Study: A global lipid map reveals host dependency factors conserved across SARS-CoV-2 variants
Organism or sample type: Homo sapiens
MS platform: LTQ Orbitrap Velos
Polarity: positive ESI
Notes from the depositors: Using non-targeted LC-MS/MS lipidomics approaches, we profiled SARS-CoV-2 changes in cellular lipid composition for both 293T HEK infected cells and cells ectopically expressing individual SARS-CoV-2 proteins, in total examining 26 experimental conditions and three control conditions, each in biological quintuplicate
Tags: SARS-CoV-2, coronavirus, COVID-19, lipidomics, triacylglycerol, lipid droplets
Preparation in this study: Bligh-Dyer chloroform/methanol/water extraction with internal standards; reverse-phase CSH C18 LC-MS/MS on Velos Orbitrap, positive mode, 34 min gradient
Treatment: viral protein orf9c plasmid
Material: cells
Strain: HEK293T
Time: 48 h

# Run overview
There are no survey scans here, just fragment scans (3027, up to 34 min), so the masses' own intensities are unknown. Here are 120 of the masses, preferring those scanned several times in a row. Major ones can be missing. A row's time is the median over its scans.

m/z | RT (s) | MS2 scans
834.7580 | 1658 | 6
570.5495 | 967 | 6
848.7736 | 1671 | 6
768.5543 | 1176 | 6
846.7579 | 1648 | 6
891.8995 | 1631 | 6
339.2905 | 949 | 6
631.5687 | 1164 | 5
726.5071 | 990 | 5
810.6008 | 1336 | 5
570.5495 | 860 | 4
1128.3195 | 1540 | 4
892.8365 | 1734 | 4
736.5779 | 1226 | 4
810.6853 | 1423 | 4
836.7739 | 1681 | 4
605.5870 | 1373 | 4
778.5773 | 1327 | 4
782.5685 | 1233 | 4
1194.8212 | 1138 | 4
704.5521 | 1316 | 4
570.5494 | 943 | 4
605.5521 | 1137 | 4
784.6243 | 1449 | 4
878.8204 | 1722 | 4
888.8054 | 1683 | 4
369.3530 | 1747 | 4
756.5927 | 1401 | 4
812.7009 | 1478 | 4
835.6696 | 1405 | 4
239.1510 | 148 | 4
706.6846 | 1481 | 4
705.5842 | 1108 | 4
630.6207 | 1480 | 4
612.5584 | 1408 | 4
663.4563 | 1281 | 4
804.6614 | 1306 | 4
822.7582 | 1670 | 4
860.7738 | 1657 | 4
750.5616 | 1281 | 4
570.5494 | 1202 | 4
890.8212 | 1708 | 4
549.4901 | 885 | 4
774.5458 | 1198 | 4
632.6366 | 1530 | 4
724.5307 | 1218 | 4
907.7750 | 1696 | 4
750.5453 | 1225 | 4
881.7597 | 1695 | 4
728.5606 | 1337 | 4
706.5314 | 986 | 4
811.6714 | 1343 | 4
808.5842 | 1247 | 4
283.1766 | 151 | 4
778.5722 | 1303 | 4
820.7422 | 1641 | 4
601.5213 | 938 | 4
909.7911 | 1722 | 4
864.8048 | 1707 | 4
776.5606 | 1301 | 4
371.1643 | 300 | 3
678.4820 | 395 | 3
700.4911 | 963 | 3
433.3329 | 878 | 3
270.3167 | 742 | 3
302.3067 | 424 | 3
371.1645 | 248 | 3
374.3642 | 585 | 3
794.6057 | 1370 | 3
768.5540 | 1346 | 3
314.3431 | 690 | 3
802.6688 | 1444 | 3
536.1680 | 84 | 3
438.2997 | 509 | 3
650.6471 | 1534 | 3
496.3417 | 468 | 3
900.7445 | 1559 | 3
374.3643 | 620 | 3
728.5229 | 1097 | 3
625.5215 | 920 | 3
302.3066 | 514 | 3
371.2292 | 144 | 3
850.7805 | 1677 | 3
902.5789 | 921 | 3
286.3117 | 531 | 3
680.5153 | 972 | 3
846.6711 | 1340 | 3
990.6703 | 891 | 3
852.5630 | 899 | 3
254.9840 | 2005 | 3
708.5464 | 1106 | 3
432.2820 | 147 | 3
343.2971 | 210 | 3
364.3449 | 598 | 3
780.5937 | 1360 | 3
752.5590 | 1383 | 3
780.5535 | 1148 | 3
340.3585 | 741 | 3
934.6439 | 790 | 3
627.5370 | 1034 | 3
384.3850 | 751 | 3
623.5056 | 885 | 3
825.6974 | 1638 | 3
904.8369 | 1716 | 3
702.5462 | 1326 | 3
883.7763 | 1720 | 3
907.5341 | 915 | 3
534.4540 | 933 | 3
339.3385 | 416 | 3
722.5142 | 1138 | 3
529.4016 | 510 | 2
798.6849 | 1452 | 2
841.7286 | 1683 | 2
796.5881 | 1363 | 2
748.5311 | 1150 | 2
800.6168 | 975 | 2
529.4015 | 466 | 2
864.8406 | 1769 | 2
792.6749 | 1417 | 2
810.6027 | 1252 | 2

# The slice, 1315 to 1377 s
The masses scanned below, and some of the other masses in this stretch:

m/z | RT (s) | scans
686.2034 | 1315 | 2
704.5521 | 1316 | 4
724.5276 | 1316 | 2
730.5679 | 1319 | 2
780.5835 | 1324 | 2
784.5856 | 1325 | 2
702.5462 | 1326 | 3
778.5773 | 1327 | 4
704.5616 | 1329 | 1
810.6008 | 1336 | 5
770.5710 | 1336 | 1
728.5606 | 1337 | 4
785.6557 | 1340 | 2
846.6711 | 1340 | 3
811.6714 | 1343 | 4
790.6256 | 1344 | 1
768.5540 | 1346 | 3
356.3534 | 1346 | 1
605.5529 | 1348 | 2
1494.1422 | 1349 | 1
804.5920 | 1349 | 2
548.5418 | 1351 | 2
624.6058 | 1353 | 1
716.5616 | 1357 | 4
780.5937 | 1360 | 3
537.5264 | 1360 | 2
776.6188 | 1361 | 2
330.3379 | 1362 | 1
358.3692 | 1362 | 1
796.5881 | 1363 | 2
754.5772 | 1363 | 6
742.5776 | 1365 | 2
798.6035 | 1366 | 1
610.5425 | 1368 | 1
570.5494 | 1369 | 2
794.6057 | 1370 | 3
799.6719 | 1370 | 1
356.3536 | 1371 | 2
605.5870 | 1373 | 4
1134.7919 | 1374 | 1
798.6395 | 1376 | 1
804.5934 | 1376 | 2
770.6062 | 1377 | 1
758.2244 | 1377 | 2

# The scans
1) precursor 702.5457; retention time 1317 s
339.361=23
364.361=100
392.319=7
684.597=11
Best ion formula, uncertain: C39H77NO7P+. A better scan would help confirm this. Some main peaks are unassigned, so the spectrum may be mixed.

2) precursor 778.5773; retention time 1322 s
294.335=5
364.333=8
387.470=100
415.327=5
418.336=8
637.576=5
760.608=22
Best ion formula, uncertain: C45H81NO7P+. Some main peaks are unassigned, so the spectrum may be mixed.

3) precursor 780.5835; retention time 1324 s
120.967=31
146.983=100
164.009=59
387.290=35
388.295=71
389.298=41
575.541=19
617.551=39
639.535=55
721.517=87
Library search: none. No formula scored well.

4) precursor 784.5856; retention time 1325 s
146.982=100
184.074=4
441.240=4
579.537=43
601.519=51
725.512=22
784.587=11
Best ion formula, uncertain: C42H84NNaO8P+. Class: Glycerophospholipids.
Peak assignments:
146.982 = C2H5NaO4P+
441.240 = C21H39NaO6P+
579.537 = C37H71O4+
601.519 = C37H70NaO4+
725.512 = C39H75NaO8P+
784.587 = precursor

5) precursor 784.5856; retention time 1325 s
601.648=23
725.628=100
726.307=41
Best ion formula, uncertain: C42H84NNaO8P+. A better scan would help confirm this. Some main peaks are unassigned, so the spectrum may be mixed.

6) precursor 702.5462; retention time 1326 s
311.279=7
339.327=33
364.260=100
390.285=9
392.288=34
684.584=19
Best ion formula, uncertain: C39H77NO7P+. A better scan would help confirm this.

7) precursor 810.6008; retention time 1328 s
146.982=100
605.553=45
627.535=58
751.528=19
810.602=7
The ion is C44H86NNaO8P+. A better scan would help confirm this.
Peak assignments:
146.982 = C2H5NaO4P+
605.553 = C39H73O4+
751.528 = C41H77NaO8P+
810.602 = precursor

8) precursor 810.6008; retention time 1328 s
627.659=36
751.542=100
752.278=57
The ion is C44H86NNaO8P+. A better scan would help confirm this.

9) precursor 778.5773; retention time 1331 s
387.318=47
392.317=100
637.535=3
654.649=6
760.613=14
Best ion formula, uncertain: C45H81NO7P+. Class: Glycerophospholipids. A better scan would help confirm this.
Peak assignments:
392.317 = C24H42NO3+

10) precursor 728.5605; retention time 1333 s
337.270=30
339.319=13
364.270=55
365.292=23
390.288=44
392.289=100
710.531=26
Best ion formula, uncertain: C41H79NO7P+. A better scan would help confirm this.

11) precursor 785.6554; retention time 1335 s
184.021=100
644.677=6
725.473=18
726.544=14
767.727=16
Best ion formula, uncertain: C45H90N2O6P+. Some main peaks are unassigned, so the spectrum may be mixed.

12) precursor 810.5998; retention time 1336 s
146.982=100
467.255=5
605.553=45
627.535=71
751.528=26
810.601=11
Best ion formula, uncertain: C44H86NNaO8P+. A better scan would help confirm this.
Peak assignments:
146.982 = C2H5NaO4P+
467.255 = C23H41NaO6P+
605.553 = C39H73O4+
751.528 = C41H77NaO8P+
810.601 = precursor

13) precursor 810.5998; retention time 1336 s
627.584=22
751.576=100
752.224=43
Best ion formula, uncertain: C44H86NNaO8P+. A better scan would help confirm this. Some main peaks are unassigned, so the spectrum may be mixed.

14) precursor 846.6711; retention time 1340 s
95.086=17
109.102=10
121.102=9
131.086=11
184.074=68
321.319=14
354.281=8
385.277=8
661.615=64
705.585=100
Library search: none. No formula scored well. Low-mass fragments fit 131.086 C10H11+, 121.102 C9H13+, 95.086 C7H11+.

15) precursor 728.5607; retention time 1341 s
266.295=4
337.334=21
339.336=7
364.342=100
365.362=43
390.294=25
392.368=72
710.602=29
Best ion formula, uncertain: C41H79NO7P+. A better scan would help confirm this.

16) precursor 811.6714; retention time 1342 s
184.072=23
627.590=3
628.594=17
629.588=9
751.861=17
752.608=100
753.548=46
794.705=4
The ion is C47H92N2O6P+. A better scan would help confirm this.

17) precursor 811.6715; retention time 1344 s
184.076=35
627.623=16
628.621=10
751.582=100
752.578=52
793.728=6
The ion is C47H92N2O6P+. A better scan would help confirm this.

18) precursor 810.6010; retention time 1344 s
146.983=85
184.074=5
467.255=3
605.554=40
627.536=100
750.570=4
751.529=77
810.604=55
Likely the lipid PC 36:1 (C44H86NO8P, [M+Na]+). A better scan would help confirm this.
Peak assignments:
146.983 = C2H5NaO4P+
605.554 = C39H73O4+
751.529 = C41H77NaO8P+
810.604 = precursor

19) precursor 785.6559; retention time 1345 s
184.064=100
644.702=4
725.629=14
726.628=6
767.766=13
C45H90N2O6P+; most likely C45H89N2O6P as [M+H]+. No structure assigned. A better scan would help confirm this.
Peak assignments:
184.064 = C11H8N2O+•

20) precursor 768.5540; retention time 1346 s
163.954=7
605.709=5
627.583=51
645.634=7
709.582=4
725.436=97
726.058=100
Best ion formula, uncertain: C41H80NNaO8P+. A better scan would help confirm this. Some main peaks are unassigned, so the spectrum may be mixed.

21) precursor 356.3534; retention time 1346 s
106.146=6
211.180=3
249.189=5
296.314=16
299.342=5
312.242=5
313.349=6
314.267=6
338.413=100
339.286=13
Best ion formula, uncertain: C22H46NO2+. Some main peaks are unassigned, so the spectrum may be mixed.

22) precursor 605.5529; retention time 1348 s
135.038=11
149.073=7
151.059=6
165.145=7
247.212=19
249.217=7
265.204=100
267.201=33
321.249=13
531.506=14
The ion is C39H73O4+. A better scan would help confirm this. Some main peaks are unassigned, so the spectrum may be mixed.

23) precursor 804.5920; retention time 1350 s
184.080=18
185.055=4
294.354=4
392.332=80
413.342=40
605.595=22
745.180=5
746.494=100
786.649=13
Best ion formula, uncertain: C47H83NO7P+. A better scan would help confirm this.

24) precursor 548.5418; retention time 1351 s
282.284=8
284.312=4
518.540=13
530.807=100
The ion is C36H70NO2+. A better scan would help confirm this. Some main peaks are unassigned, so the spectrum may be mixed.

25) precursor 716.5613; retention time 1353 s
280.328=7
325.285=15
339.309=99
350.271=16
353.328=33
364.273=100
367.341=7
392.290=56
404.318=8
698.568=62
The ion is C40H79NO7P+. A better scan would help confirm this.

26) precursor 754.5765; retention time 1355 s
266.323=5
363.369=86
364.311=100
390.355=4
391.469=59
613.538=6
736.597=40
The ion is C43H81NO7P+. A better scan would help confirm this. Some main peaks are unassigned, so the spectrum may be mixed.

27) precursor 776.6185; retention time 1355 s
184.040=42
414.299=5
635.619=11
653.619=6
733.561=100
Best ion formula, uncertain: C43H87NO8P+. A better scan would help confirm this.

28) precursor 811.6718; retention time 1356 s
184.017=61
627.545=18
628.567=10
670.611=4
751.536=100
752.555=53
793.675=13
Best ion formula, uncertain: C47H92N2O6P+. A better scan would help confirm this. Some main peaks are unassigned, so the spectrum may be mixed.

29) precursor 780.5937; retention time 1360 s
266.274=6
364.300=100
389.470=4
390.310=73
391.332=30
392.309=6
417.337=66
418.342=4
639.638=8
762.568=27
Best ion formula, uncertain: C45H83NO7P+. A better scan would help confirm this.
Peak assignments:
417.337 = C27H45O3+

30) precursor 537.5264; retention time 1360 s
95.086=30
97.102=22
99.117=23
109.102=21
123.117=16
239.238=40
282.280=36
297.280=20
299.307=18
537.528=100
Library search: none. No formula scored well. Low-mass fragments fit 123.117 C9H15+, 109.102 C8H13+, 99.117 C7H15+, 97.102 C7H13+, 95.086 C7H11+.

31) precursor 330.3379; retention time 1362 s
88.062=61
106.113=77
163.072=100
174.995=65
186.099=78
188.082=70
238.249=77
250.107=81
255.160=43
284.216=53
Best ion formula, uncertain: C20H44NO2+. Some main peaks are unassigned, so the spectrum may be mixed.

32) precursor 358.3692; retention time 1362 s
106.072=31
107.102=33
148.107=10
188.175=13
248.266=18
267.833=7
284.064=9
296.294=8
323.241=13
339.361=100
Best ion formula, uncertain: C22H48NO2+. Some main peaks are unassigned, so the spectrum may be mixed.

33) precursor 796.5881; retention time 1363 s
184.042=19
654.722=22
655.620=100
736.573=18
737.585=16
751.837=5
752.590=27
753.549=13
C45H83NO8P+; most likely C45H82NO8P as [M+H]+. No structure assigned. Class: Glycerophospholipids.
Peak assignments:
737.585 = C44H82O6P+
753.549 = C43H78O8P+

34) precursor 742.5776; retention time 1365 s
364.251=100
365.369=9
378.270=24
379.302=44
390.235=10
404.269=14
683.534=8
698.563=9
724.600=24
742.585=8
Best ion formula, uncertain: C42H81NO7P+.
Peak assignments:
364.251 = C21H34NO4+
379.302 = C27H39O+
742.585 = precursor

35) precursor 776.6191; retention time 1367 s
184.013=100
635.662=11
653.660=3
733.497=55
Tentatively the lipid PC 35:0 (C43H86NO8P, [M+H]+). A better scan would help confirm this.

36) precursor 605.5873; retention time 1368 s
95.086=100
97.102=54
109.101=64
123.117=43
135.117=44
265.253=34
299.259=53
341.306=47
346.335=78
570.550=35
Reads as inorganic or metal-containing ion. A better scan would help confirm this.

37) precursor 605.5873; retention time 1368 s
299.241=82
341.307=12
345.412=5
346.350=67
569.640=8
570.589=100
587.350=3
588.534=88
Reads as inorganic or metal-containing ion.

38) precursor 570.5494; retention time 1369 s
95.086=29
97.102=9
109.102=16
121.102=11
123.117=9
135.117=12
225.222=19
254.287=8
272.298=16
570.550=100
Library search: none. Formula candidates: C35H72NO4+ 0.28. Low-mass fragments fit 135.117 C10H15+, 123.117 C9H15+, 121.102 C9H13+, 109.102 C8H13+, 97.102 C7H13+, 95.086 C7H11+.

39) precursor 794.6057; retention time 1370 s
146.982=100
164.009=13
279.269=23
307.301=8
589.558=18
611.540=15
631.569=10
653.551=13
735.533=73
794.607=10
Tentatively the lipid PC O-36:2 (C44H86NO7P, [M+Na]+).
Peak assignments:
146.982 = C2H5NaO4P+
164.009 = C2H8NNaO4P+
279.269 = C19H35O+
307.301 = C21H39O+
589.558 = C39H73O3+
631.569 = C41H75O4+
735.533 = C41H77NaO7P+
794.607 = precursor

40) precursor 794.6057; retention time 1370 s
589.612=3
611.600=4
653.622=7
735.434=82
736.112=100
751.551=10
The ion is C44H86NNaO7P+. A better scan would help confirm this. Some main peaks are unassigned, so the spectrum may be mixed.

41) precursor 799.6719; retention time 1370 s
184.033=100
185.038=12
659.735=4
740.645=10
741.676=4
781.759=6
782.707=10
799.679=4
Best ion formula, uncertain: C46H92N2O6P+. A better scan would help confirm this. Some main peaks are unassigned, so the spectrum may be mixed.

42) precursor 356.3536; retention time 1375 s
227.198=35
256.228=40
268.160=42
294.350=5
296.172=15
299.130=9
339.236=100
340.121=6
C22H46NO2+; most likely C22H45NO2 as [M+H]+. No structure assigned. Some main peaks are unassigned, so the spectrum may be mixed.

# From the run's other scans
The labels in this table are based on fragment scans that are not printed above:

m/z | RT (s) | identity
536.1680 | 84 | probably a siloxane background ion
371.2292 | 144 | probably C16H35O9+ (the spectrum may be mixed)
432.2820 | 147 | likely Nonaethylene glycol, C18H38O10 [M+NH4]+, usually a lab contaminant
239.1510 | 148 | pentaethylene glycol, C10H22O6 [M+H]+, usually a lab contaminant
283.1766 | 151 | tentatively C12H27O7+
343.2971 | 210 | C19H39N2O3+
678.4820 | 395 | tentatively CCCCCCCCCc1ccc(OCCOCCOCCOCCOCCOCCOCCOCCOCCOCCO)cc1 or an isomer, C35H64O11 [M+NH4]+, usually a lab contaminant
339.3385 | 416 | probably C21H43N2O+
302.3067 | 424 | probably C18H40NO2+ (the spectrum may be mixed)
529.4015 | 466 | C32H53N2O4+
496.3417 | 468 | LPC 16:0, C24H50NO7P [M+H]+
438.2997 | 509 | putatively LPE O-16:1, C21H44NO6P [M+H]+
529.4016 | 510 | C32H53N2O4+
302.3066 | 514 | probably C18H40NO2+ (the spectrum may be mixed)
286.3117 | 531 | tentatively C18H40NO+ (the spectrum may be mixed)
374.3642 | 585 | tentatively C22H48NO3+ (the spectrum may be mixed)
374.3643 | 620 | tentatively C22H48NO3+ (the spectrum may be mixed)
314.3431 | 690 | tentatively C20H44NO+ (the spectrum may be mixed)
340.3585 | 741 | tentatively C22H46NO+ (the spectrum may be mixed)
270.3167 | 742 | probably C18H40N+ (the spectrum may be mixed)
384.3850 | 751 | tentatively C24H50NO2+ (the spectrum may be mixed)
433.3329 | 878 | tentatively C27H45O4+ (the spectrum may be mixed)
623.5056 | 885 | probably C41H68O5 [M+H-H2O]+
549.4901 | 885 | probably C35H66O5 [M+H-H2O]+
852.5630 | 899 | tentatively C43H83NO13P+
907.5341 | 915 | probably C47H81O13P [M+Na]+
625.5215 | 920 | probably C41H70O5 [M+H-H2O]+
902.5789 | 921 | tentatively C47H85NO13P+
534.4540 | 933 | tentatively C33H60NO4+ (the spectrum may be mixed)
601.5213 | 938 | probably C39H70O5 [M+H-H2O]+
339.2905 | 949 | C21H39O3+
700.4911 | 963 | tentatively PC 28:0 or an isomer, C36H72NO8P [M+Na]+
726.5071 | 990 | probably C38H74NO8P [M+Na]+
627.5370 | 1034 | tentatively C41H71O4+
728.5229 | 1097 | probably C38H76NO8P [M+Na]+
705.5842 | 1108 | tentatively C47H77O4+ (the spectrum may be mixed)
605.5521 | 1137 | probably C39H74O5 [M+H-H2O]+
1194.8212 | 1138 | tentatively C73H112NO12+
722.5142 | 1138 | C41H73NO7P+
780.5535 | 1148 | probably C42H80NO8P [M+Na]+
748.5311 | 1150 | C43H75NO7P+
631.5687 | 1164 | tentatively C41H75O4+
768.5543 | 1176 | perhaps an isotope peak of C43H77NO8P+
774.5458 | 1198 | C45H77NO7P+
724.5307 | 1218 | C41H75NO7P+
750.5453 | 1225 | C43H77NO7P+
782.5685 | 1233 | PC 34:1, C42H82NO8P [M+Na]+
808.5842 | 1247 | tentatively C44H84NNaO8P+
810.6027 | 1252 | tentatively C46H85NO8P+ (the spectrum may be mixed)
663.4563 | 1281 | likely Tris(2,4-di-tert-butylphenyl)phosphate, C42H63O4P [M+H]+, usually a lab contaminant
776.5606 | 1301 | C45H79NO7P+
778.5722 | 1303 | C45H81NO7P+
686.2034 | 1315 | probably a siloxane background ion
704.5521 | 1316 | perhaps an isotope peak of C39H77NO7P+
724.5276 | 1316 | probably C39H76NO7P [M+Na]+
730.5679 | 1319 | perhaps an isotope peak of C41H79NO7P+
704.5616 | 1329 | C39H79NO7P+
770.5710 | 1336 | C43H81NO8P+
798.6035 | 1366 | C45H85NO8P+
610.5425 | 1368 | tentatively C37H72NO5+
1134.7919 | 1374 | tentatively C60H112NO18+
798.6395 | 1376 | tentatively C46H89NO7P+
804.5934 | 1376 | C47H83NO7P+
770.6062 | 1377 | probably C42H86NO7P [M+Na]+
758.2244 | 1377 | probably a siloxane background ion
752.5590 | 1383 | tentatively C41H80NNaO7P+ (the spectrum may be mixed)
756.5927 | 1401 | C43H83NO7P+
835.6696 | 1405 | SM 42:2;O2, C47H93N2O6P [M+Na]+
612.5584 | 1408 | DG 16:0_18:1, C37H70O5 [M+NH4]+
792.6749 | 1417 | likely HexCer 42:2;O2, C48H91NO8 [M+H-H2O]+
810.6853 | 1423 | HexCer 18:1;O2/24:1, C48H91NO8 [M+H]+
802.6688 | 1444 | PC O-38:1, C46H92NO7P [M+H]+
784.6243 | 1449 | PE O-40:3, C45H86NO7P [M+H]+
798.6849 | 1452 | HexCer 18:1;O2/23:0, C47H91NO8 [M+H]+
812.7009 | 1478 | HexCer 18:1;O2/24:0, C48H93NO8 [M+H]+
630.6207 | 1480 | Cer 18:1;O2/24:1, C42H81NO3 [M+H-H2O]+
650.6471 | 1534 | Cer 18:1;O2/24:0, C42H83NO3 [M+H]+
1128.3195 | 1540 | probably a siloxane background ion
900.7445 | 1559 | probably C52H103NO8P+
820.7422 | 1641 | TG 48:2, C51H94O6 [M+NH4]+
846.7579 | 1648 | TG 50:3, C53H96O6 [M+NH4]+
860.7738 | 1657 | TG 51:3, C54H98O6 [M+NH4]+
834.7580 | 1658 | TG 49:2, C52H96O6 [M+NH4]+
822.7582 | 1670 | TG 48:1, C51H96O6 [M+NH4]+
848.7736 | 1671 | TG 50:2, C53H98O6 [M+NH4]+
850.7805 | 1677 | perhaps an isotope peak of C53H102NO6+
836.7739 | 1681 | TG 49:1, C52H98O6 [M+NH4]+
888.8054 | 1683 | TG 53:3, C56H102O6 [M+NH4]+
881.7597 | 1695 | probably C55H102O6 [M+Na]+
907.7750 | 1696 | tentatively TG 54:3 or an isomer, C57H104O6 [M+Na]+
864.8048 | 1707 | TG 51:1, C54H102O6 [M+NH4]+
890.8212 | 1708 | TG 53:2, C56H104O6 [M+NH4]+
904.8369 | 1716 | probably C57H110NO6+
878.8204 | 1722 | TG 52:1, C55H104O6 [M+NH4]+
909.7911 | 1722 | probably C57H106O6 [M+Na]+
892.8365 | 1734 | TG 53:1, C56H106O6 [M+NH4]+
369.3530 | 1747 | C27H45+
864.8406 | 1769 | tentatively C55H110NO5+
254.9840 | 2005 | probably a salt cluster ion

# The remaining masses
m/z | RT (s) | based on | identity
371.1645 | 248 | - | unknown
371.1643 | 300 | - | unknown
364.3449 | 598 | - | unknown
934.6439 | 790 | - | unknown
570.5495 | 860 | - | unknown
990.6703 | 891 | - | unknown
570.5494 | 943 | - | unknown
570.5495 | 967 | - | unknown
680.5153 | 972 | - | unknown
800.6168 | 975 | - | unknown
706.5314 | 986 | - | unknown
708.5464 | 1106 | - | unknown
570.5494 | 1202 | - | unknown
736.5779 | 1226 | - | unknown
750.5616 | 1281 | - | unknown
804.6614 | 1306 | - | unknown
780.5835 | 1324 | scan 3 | unknown
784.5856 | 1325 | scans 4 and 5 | tentatively C42H84NNaO8P+
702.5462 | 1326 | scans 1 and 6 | tentatively C39H77NO7P+ (the spectrum may be mixed)
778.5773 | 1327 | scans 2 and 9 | tentatively C45H81NO7P+ (the spectrum may be mixed)
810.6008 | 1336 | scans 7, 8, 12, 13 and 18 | likely PC 36:1, C44H86NO8P [M+Na]+
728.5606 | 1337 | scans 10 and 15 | tentatively C41H79NO7P+
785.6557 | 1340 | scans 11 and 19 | probably C45H89N2O6P [M+H]+
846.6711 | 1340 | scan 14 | unknown
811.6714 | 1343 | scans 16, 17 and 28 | probably C47H92N2O6P+
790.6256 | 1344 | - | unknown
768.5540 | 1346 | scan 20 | tentatively C41H80NNaO8P+ (the spectrum may be mixed)
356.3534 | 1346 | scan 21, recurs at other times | tentatively C22H46NO2+ (the spectrum may be mixed) (perhaps background, or a peak's tail)
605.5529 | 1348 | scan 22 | probably C39H73O4+ (the spectrum may be mixed)
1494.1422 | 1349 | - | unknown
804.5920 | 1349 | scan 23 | tentatively C47H83NO7P+
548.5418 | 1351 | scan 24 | probably C36H70NO2+ (the spectrum may be mixed)
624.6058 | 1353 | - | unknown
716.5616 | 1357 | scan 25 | probably C40H79NO7P+
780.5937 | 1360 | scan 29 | tentatively C45H83NO7P+
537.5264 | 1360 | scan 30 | unknown
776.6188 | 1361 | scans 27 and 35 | tentatively PC 35:0, C43H86NO8P [M+H]+
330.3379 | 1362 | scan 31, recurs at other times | tentatively C20H44NO2+ (the spectrum may be mixed) (perhaps background, or a peak's tail)
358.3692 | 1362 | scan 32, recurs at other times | tentatively C22H48NO2+ (the spectrum may be mixed) (perhaps background, or a peak's tail)
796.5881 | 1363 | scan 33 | probably C45H82NO8P [M+H]+
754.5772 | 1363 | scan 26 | probably C43H81NO7P+ (the spectrum may be mixed)
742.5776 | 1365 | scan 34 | tentatively C42H81NO7P+
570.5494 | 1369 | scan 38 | unknown
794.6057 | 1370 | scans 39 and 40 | tentatively PC O-36:2, C44H86NO7P [M+Na]+
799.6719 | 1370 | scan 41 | tentatively C46H92N2O6P+ (the spectrum may be mixed)
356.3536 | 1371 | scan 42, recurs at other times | probably C22H45NO2 [M+H]+ (the spectrum may be mixed) (perhaps background, or a peak's tail)
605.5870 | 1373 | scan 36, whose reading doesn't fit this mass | unknown
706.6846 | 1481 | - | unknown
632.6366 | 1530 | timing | probably [M+H-H2O]+ of the molecule that gives 650.6471 (Cer 18:1;O2/24:0)
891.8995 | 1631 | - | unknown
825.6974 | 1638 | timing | probably [M+Na]+ of the molecule that gives 820.7422 (TG 48:2)
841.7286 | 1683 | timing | probably [M+Na]+ of the molecule that gives 836.7739 (TG 49:1)
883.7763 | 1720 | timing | probably [M+Na]+ of the molecule that gives 878.8204 (TG 52:1)

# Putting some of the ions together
- At 1534 s, 2 masses probably come from one molecule, Cer 18:1;O2/24:0 (C42H83NO3): 650.6471 [M+H]+ and 632.6366 [M+H-H2O]+.
- At 1641 s, 2 masses probably come from one molecule, TG 48:2 (C51H94O6): 820.7422 [M+NH4]+ and 825.6974 [M+Na]+.
- At 1681 s, 2 masses probably come from one molecule, TG 49:1 (C52H98O6): 836.7739 [M+NH4]+ and 841.7286 [M+Na]+.
- At 1722 s, 2 masses probably come from one molecule, TG 52:1 (C55H104O6): 878.8204 [M+NH4]+ and 883.7763 [M+Na]+.